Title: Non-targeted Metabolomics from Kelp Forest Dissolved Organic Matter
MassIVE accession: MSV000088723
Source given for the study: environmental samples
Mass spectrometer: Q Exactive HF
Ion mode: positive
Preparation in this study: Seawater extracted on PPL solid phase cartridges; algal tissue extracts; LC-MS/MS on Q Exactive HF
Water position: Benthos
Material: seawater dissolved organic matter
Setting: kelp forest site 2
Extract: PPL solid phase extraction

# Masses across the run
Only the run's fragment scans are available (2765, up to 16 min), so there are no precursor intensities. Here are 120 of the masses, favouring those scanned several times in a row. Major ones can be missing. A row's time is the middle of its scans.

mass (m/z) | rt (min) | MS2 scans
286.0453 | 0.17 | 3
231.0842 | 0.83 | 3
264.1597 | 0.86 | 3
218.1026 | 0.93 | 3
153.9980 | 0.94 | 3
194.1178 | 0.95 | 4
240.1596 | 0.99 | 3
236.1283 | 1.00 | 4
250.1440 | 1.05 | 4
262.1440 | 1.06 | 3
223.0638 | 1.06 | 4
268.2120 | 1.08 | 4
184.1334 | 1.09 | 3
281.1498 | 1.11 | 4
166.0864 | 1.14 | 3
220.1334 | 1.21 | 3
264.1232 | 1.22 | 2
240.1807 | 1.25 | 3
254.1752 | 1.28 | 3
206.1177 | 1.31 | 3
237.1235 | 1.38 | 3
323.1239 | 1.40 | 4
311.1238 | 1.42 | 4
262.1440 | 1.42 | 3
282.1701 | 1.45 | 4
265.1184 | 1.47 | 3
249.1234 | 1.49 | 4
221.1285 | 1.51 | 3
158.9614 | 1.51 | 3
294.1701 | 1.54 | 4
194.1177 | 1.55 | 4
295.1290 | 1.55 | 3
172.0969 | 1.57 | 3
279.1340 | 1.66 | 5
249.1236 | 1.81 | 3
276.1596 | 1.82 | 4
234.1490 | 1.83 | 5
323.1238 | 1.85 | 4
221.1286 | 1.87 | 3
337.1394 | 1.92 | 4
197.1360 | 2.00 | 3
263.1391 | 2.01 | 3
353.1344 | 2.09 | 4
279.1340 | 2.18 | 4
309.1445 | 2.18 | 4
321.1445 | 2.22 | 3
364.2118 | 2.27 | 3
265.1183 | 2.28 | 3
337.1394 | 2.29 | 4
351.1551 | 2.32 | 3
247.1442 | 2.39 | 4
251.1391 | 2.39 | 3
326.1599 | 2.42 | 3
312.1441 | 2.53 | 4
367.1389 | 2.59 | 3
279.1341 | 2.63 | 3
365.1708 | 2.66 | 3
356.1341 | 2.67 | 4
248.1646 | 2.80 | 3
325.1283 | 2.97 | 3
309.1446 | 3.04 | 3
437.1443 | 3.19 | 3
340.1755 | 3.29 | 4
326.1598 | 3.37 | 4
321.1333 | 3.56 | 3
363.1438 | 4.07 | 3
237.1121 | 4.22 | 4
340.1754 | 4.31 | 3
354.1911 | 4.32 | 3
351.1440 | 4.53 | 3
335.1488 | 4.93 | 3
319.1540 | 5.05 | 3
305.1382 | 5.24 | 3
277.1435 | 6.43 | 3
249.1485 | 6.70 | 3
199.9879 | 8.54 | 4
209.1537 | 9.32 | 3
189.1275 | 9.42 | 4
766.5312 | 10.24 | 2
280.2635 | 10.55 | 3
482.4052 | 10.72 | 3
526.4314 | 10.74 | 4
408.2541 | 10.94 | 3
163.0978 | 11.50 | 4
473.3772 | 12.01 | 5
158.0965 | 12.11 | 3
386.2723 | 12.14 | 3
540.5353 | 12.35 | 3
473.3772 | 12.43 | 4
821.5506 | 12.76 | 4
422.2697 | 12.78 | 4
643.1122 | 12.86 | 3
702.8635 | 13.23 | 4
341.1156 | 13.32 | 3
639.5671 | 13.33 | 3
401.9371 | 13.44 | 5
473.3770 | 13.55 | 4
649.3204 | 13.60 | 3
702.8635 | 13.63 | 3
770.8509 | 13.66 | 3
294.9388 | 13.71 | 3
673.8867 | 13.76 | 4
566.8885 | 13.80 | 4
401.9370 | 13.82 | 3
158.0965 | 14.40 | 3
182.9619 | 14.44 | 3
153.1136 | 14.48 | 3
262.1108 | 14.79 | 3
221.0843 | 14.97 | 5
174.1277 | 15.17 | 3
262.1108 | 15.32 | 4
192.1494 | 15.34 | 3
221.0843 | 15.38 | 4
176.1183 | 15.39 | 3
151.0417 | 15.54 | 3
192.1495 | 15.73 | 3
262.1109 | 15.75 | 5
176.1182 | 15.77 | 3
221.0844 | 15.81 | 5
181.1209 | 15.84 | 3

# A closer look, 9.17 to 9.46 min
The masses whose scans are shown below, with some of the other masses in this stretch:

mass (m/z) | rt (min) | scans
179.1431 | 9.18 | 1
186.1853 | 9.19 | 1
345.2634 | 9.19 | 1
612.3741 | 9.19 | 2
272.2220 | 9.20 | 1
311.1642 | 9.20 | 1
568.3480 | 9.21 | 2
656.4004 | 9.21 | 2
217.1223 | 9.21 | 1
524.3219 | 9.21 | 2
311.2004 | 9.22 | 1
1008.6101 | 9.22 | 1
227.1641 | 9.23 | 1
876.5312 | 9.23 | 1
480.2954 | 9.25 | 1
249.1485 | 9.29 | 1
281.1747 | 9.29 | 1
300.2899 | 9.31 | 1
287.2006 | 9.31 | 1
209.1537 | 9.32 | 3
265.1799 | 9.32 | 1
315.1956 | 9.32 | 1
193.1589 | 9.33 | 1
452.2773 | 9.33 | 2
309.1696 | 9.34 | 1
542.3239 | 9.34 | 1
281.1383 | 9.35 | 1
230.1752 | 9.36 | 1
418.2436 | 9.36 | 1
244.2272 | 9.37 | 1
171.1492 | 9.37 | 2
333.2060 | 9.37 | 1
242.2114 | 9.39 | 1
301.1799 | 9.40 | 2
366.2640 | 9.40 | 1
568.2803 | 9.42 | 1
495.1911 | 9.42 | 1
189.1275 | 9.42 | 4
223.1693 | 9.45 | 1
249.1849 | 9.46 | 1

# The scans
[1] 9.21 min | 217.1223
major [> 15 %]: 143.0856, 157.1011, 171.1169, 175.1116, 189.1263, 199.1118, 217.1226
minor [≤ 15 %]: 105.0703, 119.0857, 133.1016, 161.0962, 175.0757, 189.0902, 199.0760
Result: Ion formula C14H17O2+; adduct and structure open. Estimated probability 1.00.
Peaks:
- 217.1226 C14H17O2+ precursor
- 199.1118 C14H15O+
- 175.1116 C12H15O+
- 175.0757 C11H11O2+
- 171.1169 C13H15+
- 161.0962 C11H13O+
- 157.1011 C12H13+
- 143.0856 C11H11+
- 133.1016 C10H13+
- 119.0857 C9H11+
- 105.0703 C8H9+

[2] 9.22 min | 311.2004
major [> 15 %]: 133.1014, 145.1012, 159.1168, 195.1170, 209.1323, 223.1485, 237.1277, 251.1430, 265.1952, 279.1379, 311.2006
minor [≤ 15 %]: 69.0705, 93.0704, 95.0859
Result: Ion formula C21H27O2+; adduct and structure open. Estimated probability 0.99.
Peaks:
- 311.2006 C21H27O2+ precursor
- 265.1952 C20H25+
- 251.1430 C18H19O+
- 237.1277 C17H17O+
- 223.1485 C17H19+
- 209.1323 C16H17+
- 195.1170 C15H15+
- 159.1168 C12H15+
- 145.1012 C11H13+
- 133.1014 C10H13+
- 95.0859 C7H11+
- 93.0704 C7H9+
- 69.0705 C5H9+

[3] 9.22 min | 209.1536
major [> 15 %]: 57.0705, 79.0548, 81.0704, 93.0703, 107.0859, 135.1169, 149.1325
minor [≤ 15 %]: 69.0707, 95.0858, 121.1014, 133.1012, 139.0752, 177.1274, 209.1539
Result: Ion formula C13H21O2+; adduct and structure open. Estimated probability 1.00.
Peaks:
- 209.1539 C13H21O2+ precursor
- 177.1274 C12H17O+
- 149.1325 C11H17+
- 139.0752 C8H11O2+
- 135.1169 C10H15+
- 133.1012 C10H13+
- 121.1014 C9H13+
- 107.0859 C8H11+
- 95.0858 C7H11+
- 93.0703 C7H9+
- 81.0704 C6H9+
- 79.0548 C6H7+
- 69.0707 C5H9+
- 57.0705 C4H9+

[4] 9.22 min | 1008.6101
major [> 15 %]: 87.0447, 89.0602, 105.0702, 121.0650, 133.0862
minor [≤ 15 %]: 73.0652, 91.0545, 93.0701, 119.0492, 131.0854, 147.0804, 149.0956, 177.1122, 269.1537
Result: Fragments with one fitting formula: 147.0804 C10H11O+, 133.0862 C6H13O3+, 131.0854 C10H11+, 121.0650 C8H9O+, 119.0492 C8H7O+, 105.0702 C8H9+, 93.0701 C7H9+, 91.0545 C7H7+, 89.0602 C4H9O2+, 87.0447 C4H7O2+, 73.0652 C4H9O+. Possible markers: 133.0862 (polyethylene glycol unit), 89.0602 (polyethylene glycol unit). No confident formula. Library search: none.

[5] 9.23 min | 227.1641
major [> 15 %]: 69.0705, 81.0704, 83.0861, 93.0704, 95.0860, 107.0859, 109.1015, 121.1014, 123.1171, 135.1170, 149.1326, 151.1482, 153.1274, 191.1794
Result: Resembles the [M+H-H2O]+ spectrum of MG 16:1 (m/z 311.2581); the precursor differs by -C6H12. Ion formula C13H23O3+. Treat the relationship as a lead only.
Peaks:
- 153.1274 C10H17O+
- 151.1482 C11H19+
- 149.1326 C11H17+
- 135.1170 C10H15+
- 123.1171 C9H15+
- 121.1014 C9H13+
- 109.1015 C8H13+
- 107.0859 C8H11+
- 95.0860 C7H11+
- 93.0704 C7H9+
- 83.0861 C6H11+
- 81.0704 C6H9+
- 69.0705 C5H9+

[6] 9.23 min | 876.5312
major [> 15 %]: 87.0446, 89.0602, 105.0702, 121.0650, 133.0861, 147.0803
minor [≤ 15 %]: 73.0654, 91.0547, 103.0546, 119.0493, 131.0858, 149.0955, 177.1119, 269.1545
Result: Ion C44H78NO16+, likely [M+NH4]+ of C44H74O16; structure open. Estimated probability 0.75.
Peaks:
- 269.1545 C18H21O2+
- 177.1119 C8H17O4+
- 149.0955 C10H13O+
- 147.0803 C10H11O+
- 133.0861 C6H13O3+
- 131.0858 C10H11+
- 121.0650 C8H9O+
- 119.0493 C8H7O+
- 105.0702 C8H9+
- 103.0546 C8H7+
- 91.0547 C7H7+
- 89.0602 C4H9O2+
- 87.0446 C4H7O2+
- 73.0654 C4H9O+

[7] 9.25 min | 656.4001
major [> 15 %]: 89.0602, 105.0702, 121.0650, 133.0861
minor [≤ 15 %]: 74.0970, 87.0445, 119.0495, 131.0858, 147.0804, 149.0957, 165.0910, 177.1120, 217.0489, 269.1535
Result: Ion C34H58NO11+, likely [M+NH4]+ of C34H54O11; structure open. Estimated probability 0.97.
Peaks:
- 269.1535 C18H21O2+
- 177.1120 C8H17O4+
- 165.0910 C10H13O2+
- 149.0957 C10H13O+
- 147.0804 C10H11O+
- 133.0861 C6H13O3+
- 131.0858 C10H11+
- 121.0650 C8H9O+
- 119.0495 C8H7O+
- 105.0702 C8H9+
- 89.0602 C4H9O2+
- 87.0445 C4H7O2+
Possible structures for C34H54O11 [M+NH4]+ (probability):
- CC(c1ccccc1)c1ccc(OCCOCCOCCOCCOCCOCCOCCOCCOCCOCCO)cc1 (in silico): 0.08
- CC(c1ccccc1)c1ccccc1OCCOCCOCCOCCOCCOCCOCCOCCOCCOCCO (in silico): 0.03
- not listed: 0.89

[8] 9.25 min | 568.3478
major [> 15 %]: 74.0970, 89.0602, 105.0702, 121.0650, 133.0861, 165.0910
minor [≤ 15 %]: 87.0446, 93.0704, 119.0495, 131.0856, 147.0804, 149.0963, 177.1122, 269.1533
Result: Ion formula C30H50NO9+; adduct and structure open. Estimated probability 0.92.
Peaks:
- 269.1533 C18H21O2+
- 177.1122 C8H17O4+
- 165.0910 C10H13O2+
- 149.0963 C10H13O+
- 147.0804 C10H11O+
- 133.0861 C6H13O3+
- 131.0856 C10H11+
- 121.0650 C8H9O+
- 119.0495 C8H7O+
- 105.0702 C8H9+
- 93.0704 C7H9+
- 89.0602 C4H9O2+
- 87.0446 C4H7O2+

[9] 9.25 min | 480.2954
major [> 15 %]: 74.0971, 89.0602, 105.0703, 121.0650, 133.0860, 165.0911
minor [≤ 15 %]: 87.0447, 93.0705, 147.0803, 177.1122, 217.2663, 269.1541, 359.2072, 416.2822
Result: Ion formula C26H42NO7+; adduct and structure open. Estimated probability 0.93.
Peaks:
- 359.2072 C18H31O7+
- 165.0911 C10H13O2+
- 147.0803 C10H11O+
- 121.0650 C8H9O+
- 105.0703 C8H9+
- 93.0705 C7H9+
- 87.0447 C4H7O2+

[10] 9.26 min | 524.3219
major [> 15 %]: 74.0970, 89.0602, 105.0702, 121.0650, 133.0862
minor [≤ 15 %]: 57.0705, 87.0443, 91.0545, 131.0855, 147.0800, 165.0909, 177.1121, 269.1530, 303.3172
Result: Best ion formula, uncertain: C28H46NO8+. Estimated probability 0.84.
Peaks:
- 165.0909 C10H13O2+
- 147.0800 C10H11O+
- 131.0855 C10H11+
- 121.0650 C8H9O+
- 105.0702 C8H9+
- 91.0545 C7H7+
- 87.0443 C4H7O2+
- 57.0705 C4H9+

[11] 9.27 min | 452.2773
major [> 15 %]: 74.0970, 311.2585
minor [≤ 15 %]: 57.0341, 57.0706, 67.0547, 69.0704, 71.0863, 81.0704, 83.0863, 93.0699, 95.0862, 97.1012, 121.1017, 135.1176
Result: Fragments are those of a lysophosphatidylethanolamine. Mass fits LPE 16:1, C21H42NO7P, as [M+H]+. Double-bond position and branching are not determined.
Peaks:
- 311.2585 C19H35O3+
- 121.1017 C9H13+
- 97.1012 C7H13+
- 95.0862 C7H11+
- 93.0699 C7H9+
- 81.0704 C6H9+
- 74.0970 C4H12N+
- 69.0704 C5H9+
- 57.0706 C4H9+

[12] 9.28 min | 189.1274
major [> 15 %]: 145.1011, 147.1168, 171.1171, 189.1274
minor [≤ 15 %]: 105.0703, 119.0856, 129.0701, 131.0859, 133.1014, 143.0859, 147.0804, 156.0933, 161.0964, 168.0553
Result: Ion formula C13H17O+; adduct and structure open. Estimated probability 1.00.
Peaks:
- 189.1274 C13H17O+ precursor
- 171.1171 C13H15+
- 161.0964 C11H13O+
- 156.0933 C12H12+•
- 147.1168 C11H15+
- 147.0804 C10H11O+
- 145.1011 C11H13+
- 143.0859 C11H11+
- 133.1014 C10H13+
- 131.0859 C10H11+
- 129.0701 C10H9+
- 119.0856 C9H11+
- 105.0703 C8H9+

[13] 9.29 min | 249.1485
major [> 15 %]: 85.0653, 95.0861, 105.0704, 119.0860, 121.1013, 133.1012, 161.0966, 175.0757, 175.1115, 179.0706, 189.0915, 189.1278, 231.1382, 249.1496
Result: Ion C15H21O3+, likely [M+H]+ of C15H20O3; structure open. Estimated probability 0.73.
Peaks:
- 249.1496 C15H21O3+ precursor
- 231.1382 C15H19O2+
- 189.1278 C13H17O+
- 189.0915 C12H13O2+
- 179.0706 C10H11O3+
- 175.1115 C12H15O+
- 175.0757 C11H11O2+
- 161.0966 C11H13O+
- 133.1012 C10H13+
- 121.1013 C9H13+
- 119.0860 C9H11+
- 105.0704 C8H9+
- 95.0861 C7H11+
- 85.0653 C5H9O+

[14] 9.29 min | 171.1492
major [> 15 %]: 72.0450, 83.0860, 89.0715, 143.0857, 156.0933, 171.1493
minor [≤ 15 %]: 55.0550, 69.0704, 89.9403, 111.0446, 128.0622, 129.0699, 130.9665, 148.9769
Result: Tentatively 3-Cyclohexyl-1,1-dimethylurea, CN(C)C(=O)NC1CCCCC1 (C9H18N2O, [M+H]+). Estimated probability 0.54.
Peaks:
- 171.1493 C9H19N2O+ precursor
- 89.0715 C3H9N2O+
- 83.0860 C6H11+
- 72.0450 C3H6NO+
- 69.0704 C5H9+
- 55.0550 C4H7+
Possible structures for C9H18N2O [M+H]+ (probability):
- 3-Cyclohexyl-1,1-dimethylurea, CN(C)C(=O)NC1CCCCC1: 0.54
- not listed: 0.46

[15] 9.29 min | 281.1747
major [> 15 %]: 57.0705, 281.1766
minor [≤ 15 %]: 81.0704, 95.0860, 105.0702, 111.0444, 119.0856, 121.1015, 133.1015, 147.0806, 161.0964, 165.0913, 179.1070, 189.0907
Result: Ion C16H25O4+, likely [M+H]+ of C16H24O4; structure open. Estimated probability 0.83.
Peaks:
- 281.1766 C16H25O4+ precursor
- 179.1070 C11H15O2+
- 165.0913 C10H13O2+
- 161.0964 C11H13O+
- 147.0806 C10H11O+
- 133.1015 C10H13+
- 121.1015 C9H13+
- 119.0856 C9H11+
- 111.0444 C6H7O2+
- 105.0702 C8H9+
- 95.0860 C7H11+
- 81.0704 C6H9+
- 57.0705 C4H9+

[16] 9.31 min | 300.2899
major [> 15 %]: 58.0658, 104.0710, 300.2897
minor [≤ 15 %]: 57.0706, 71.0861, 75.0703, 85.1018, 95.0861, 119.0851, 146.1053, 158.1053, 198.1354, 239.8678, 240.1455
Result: Ion formula C18H38NO2+; adduct and structure open. Estimated probability 1.00.
Peaks:
- 300.2897 C18H38NO2+ precursor
- 119.0851 C9H11+
- 104.0710 C4H10NO2+
- 95.0861 C7H11+
- 85.1018 C6H13+
- 71.0861 C5H11+
- 58.0658 C3H8N+
- 57.0706 C4H9+
Possible structures (probability):
- laurcetium, CCCCCCCCCCCC[N+](C)(C)CC(=O)OCC as [M]+: 0.06
- carboxymethyl-dimethyl-tetradecylazanium, CCCCCCCCCCCCCC[N+](C)(C)CC(=O)O as [M+H]+: 0.04
- not listed: 0.90

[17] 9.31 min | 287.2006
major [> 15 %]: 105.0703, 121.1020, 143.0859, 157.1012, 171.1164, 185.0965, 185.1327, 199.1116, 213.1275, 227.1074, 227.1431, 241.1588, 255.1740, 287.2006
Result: Ion formula C19H27O2+; adduct and structure open. Estimated probability 1.00.
Peaks:
- 287.2006 C19H27O2+ precursor
- 255.1740 C18H23O+
- 241.1588 C17H21O+
- 227.1431 C16H19O+
- 213.1275 C15H17O+
- 199.1116 C14H15O+
- 185.1327 C14H17+
- 185.0965 C13H13O+
- 171.1164 C13H15+
- 157.1012 C12H13+
- 143.0859 C11H11+
- 121.1020 C9H13+
- 105.0703 C8H9+

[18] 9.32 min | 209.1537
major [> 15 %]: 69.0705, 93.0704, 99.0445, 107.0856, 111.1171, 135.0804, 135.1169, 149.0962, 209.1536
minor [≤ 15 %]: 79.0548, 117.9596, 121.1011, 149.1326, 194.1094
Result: Ion formula C13H21O2+; adduct and structure open. Estimated probability 0.99.
Peaks:
- 209.1536 C13H21O2+ precursor
- 149.1326 C11H17+
- 149.0962 C10H13O+
- 135.1169 C10H15+
- 135.0804 C9H11O+
- 121.1011 C9H13+
- 111.1171 C8H15+
- 107.0856 C8H11+
- 99.0445 C5H7O2+
- 93.0704 C7H9+
- 79.0548 C6H7+
- 69.0705 C5H9+

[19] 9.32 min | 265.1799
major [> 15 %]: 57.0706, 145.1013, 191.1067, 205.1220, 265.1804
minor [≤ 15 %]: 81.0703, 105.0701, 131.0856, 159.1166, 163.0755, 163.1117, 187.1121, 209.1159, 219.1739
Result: Ion formula C16H25O3+; adduct and structure open. Estimated probability 1.00.
Peaks:
- 265.1804 C16H25O3+ precursor
- 205.1220 C13H17O2+
- 191.1067 C12H15O2+
- 187.1121 C13H15O+
- 163.1117 C11H15O+
- 163.0755 C10H11O2+
- 159.1166 C12H15+
- 145.1013 C11H13+
- 131.0856 C10H11+
- 105.0701 C8H9+
- 81.0703 C6H9+
- 57.0706 C4H9+

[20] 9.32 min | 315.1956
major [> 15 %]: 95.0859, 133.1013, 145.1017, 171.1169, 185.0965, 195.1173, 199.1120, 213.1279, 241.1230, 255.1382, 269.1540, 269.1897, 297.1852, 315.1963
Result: Ion formula C20H27O3+; adduct and structure open. Estimated probability 0.99.
Peaks:
- 315.1963 C20H27O3+ precursor
- 297.1852 C20H25O2+
- 269.1897 C19H25O+
- 269.1540 C18H21O2+
- 255.1382 C17H19O2+
- 241.1230 C16H17O2+
- 213.1279 C15H17O+
- 199.1120 C14H15O+
- 195.1173 C15H15+
- 185.0965 C13H13O+
- 171.1169 C13H15+
- 145.1017 C11H13+
- 133.1013 C10H13+
- 95.0859 C7H11+

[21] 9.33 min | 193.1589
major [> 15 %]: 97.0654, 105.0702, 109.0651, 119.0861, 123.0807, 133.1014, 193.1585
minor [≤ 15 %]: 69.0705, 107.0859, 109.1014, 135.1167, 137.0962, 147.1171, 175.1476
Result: Ion formula C13H21O+; adduct and structure open. Estimated probability 1.00.
Peaks:
- 193.1585 C13H21O+ precursor
- 175.1476 C13H19+
- 147.1171 C11H15+
- 137.0962 C9H13O+
- 135.1167 C10H15+
- 133.1014 C10H13+
- 123.0807 C8H11O+
- 119.0861 C9H11+
- 109.1014 C8H13+
- 109.0651 C7H9O+
- 107.0859 C8H11+
- 105.0702 C8H9+
- 97.0654 C6H9O+
- 69.0705 C5H9+

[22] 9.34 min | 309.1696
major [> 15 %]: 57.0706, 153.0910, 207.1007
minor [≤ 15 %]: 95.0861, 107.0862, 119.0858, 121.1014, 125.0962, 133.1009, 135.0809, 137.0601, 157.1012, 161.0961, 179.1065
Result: Ion formula C17H25O5+; adduct and structure open. Estimated probability 1.00.
Peaks:
- 179.1065 C11H15O2+
- 161.0961 C11H13O+
- 157.1012 C12H13+
- 153.0910 C9H13O2+
- 137.0601 C8H9O2+
- 135.0809 C9H11O+
- 133.1009 C10H13+
- 125.0962 C8H13O+
- 121.1014 C9H13+
- 119.0858 C9H11+
- 107.0862 C8H11+
- 95.0861 C7H11+
- 57.0706 C4H9+

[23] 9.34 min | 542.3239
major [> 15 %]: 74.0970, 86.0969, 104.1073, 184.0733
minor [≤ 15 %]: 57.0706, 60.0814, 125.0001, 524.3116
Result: Lipid: LPC 20:5 (C28H48NO7P, [M+H]+).
Peaks:
- 184.0733 C5H15NO4P+
- 125.0001 C2H6O4P+
- 104.1073 C5H14NO+
- 86.0969 C5H12N+
- 74.0970 C4H12N+
- 60.0814 C3H10N+
- 57.0706 C4H9+

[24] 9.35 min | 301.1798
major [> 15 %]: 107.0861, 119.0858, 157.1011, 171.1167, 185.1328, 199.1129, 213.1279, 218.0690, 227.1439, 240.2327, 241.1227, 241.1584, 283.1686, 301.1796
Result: Ion formula C19H25O3+; adduct and structure open. Estimated probability 1.00.
Peaks:
- 301.1796 C19H25O3+ precursor
- 241.1584 C17H21O+
- 241.1227 C16H17O2+
- 227.1439 C16H19O+
- 213.1279 C15H17O+
- 199.1129 C14H15O+
- 185.1328 C14H17+
- 171.1167 C13H15+
- 157.1011 C12H13+
- 119.0858 C9H11+
- 107.0861 C8H11+

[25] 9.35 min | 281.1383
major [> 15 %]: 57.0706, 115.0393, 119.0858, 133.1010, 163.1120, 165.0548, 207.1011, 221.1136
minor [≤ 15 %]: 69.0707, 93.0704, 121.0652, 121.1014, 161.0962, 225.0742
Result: Ion formula C15H21O5+; adduct and structure open. Estimated probability 1.00.
Peaks:
- 207.1011 C12H15O3+
- 165.0548 C9H9O3+
- 163.1120 C11H15O+
- 161.0962 C11H13O+
- 133.1010 C10H13+
- 121.1014 C9H13+
- 121.0652 C8H9O+
- 119.0858 C9H11+
- 115.0393 C5H7O3+
- 93.0704 C7H9+
- 69.0707 C5H9+
- 57.0706 C4H9+

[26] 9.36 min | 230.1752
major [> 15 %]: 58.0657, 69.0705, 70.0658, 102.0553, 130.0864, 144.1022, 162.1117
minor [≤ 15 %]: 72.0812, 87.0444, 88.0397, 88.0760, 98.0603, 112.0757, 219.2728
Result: Ion formula C12H24NO3+; adduct and structure open. Estimated probability 0.99.
Peaks:
- 144.1022 C7H14NO2+
- 130.0864 C6H12NO2+
- 112.0757 C6H10NO+
- 102.0553 C4H8NO2+
- 98.0603 C5H8NO+
- 88.0760 C4H10NO+
- 88.0397 C3H6NO2+
- 87.0444 C4H7O2+
- 72.0812 C4H10N+
- 70.0658 C4H8N+
- 69.0705 C5H9+
- 58.0657 C3H8N+

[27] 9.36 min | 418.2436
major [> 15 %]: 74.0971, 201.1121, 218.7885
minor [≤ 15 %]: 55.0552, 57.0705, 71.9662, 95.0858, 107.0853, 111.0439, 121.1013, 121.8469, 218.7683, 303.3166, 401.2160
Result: Ion formula C20H36NO8+; adduct and structure open. A better scan would help confirm this. Estimated probability 0.98.
Peaks:
- 201.1121 C10H17O4+
- 121.1013 C9H13+
- 111.0439 C6H7O2+
- 107.0853 C8H11+
- 95.0858 C7H11+
- 57.0705 C4H9+
- 55.0552 C4H7+

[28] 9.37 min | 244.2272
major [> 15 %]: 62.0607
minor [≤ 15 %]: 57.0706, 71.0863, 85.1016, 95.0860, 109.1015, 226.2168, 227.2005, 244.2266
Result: N-lauroylethanolamine, CCCCCCCCCCCC(=O)NCCO or a close isomer (C14H29NO2, [M+H]+). Estimated probability 0.93. Likely class: Organonitrogen compounds.
Peaks:
- 244.2266 C14H30NO2+ precursor
- 227.2005 C14H27O2+
- 226.2168 C14H28NO+
- 109.1015 C8H13+
- 95.0860 C7H11+
- 85.1016 C6H13+
- 71.0863 C5H11+
- 62.0607 C2H8NO+
- 57.0706 C4H9+

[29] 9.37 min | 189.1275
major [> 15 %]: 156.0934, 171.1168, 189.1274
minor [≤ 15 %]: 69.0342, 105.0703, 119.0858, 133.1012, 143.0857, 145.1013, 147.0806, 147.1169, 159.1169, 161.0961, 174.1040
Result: Ion formula C13H17O+; adduct and structure open. Estimated probability 1.00.
Peaks:
- 189.1274 C13H17O+ precursor
- 171.1168 C13H15+
- 161.0961 C11H13O+
- 159.1169 C12H15+
- 156.0934 C12H12+•
- 147.1169 C11H15+
- 147.0806 C10H11O+
- 145.1013 C11H13+
- 143.0857 C11H11+
- 133.1012 C10H13+
- 119.0858 C9H11+
- 105.0703 C8H9+
- 69.0342 C4H5O+

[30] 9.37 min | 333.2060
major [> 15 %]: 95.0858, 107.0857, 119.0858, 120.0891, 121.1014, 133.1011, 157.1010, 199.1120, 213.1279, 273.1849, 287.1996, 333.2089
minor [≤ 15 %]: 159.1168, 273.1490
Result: Ion C20H29O4+, likely [M+H]+ of C20H28O4; structure open. Estimated probability 0.88.
Peaks:
- 333.2089 C20H29O4+ precursor
- 273.1849 C18H25O2+
- 273.1490 C17H21O3+
- 213.1279 C15H17O+
- 199.1120 C14H15O+
- 159.1168 C12H15+
- 157.1010 C12H13+
- 133.1011 C10H13+
- 121.1014 C9H13+
- 119.0858 C9H11+
- 107.0857 C8H11+
- 95.0858 C7H11+

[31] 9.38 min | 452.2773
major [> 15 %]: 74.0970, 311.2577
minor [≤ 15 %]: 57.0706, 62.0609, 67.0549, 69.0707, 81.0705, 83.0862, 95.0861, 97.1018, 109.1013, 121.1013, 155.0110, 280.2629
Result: Lipid: LPE 16:1 (C21H42NO7P, [M+H]+). Double-bond position and branching are not determined.
Peaks:
- 95.0861 C7H11+
- 83.0862 C6H11+
- 74.0970 C4H12N+
- 69.0707 C5H9+
- 62.0609 C2H8NO+
- 57.0706 C4H9+

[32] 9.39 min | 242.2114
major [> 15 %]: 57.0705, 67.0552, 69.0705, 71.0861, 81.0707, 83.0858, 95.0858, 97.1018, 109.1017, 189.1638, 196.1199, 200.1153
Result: Ion formula C14H28NO2+; adduct and structure open. Estimated probability 0.99.
Peaks:
- 189.1638 C14H21+
- 109.1017 C8H13+
- 97.1018 C7H13+
- 95.0858 C7H11+
- 83.0858 C6H11+
- 81.0707 C6H9+
- 71.0861 C5H11+
- 69.0705 C5H9+
- 67.0552 C5H7+
- 57.0705 C4H9+

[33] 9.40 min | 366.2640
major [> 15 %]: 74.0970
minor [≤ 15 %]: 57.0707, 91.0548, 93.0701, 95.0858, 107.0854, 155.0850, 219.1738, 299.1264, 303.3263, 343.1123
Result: Ion formula C21H36NO4+; adduct and structure open. Estimated probability 0.99.
Peaks:
- 155.0850 C12H11+
- 107.0854 C8H11+
- 95.0858 C7H11+
- 91.0548 C7H7+
- 74.0970 C4H12N+
- 57.0707 C4H9+

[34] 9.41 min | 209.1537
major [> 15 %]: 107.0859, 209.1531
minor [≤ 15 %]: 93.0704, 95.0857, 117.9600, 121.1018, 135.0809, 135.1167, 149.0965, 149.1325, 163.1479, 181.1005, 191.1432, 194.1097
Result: Ion formula C13H21O2+; adduct and structure open. Estimated probability 1.00.
Peaks:
- 209.1531 C13H21O2+ precursor
- 191.1432 C13H19O+
- 163.1479 C12H19+
- 149.1325 C11H17+
- 149.0965 C10H13O+
- 135.1167 C10H15+
- 135.0809 C9H11O+
- 121.1018 C9H13+
- 107.0859 C8H11+
- 95.0857 C7H11+
- 93.0704 C7H9+

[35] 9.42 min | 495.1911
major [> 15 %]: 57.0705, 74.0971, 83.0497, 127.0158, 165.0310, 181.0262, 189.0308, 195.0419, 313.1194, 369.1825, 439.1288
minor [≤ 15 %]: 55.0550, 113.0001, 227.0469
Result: Likely metal adduct ion. A better scan would help confirm this. Estimated probability 0.70.

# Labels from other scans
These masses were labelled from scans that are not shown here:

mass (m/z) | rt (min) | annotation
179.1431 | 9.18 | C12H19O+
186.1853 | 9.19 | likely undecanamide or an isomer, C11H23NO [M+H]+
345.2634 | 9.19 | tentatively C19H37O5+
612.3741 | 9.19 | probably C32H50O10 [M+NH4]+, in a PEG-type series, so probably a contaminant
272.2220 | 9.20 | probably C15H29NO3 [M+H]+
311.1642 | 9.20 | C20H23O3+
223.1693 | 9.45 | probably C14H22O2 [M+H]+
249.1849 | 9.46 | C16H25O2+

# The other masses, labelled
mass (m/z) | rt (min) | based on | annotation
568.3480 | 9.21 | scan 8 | C30H50NO9+, in a PEG-type series, so probably a contaminant
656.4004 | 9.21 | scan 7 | probably C34H54O11 [M+NH4]+, in a PEG-type series, so probably a contaminant
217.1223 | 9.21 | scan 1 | C14H17O2+
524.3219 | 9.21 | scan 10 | tentatively C28H46NO8+, in a PEG-type series, so probably a contaminant
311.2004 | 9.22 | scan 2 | C21H27O2+
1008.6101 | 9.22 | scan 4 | unassigned
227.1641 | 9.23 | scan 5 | C13H23O3+
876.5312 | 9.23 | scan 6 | probably C44H74O16 [M+NH4]+
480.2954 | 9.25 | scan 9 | C26H42NO7+, in a PEG-type series, so probably a contaminant
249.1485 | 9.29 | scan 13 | probably C15H20O3 [M+H]+
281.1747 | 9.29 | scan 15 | probably C16H24O4 [M+H]+
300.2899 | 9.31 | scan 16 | C18H38NO2+
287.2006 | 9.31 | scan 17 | C19H27O2+
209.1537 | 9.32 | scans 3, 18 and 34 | C13H21O2+
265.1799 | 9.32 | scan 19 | C16H25O3+
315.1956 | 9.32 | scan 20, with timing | probably [M+H-H2O]+ of the molecule that gives 333.2060 (C20H28O4)
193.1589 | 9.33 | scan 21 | C13H21O+
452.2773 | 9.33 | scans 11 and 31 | LPE 16:1, C21H42NO7P [M+H]+
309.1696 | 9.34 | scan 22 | C17H25O5+
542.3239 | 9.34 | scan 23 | LPC 20:5, C28H48NO7P [M+H]+
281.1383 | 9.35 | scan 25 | C15H21O5+
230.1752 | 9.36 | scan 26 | C12H24NO3+
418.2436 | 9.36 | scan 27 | probably C20H36NO8+
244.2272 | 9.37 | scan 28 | N-lauroylethanolamine or an isomer, C14H29NO2 [M+H]+
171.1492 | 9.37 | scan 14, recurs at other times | tentatively 3-Cyclohexyl-1,1-dimethylurea, C9H18N2O [M+H]+ (perhaps background, or a peak's tail)
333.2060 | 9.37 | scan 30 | probably C20H28O4 [M+H]+
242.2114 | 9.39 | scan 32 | C14H28NO2+
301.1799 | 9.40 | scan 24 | C19H25O3+
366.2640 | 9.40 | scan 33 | C21H36NO4+
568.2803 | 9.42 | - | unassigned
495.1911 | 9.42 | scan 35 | probably a metal adduct ion
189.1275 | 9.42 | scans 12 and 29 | C13H17O+

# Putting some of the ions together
- At 9.37 min, 2 masses probably come from one molecule, C20H28O4: 333.2060 [M+H]+ and 315.1956 [M+H-H2O]+.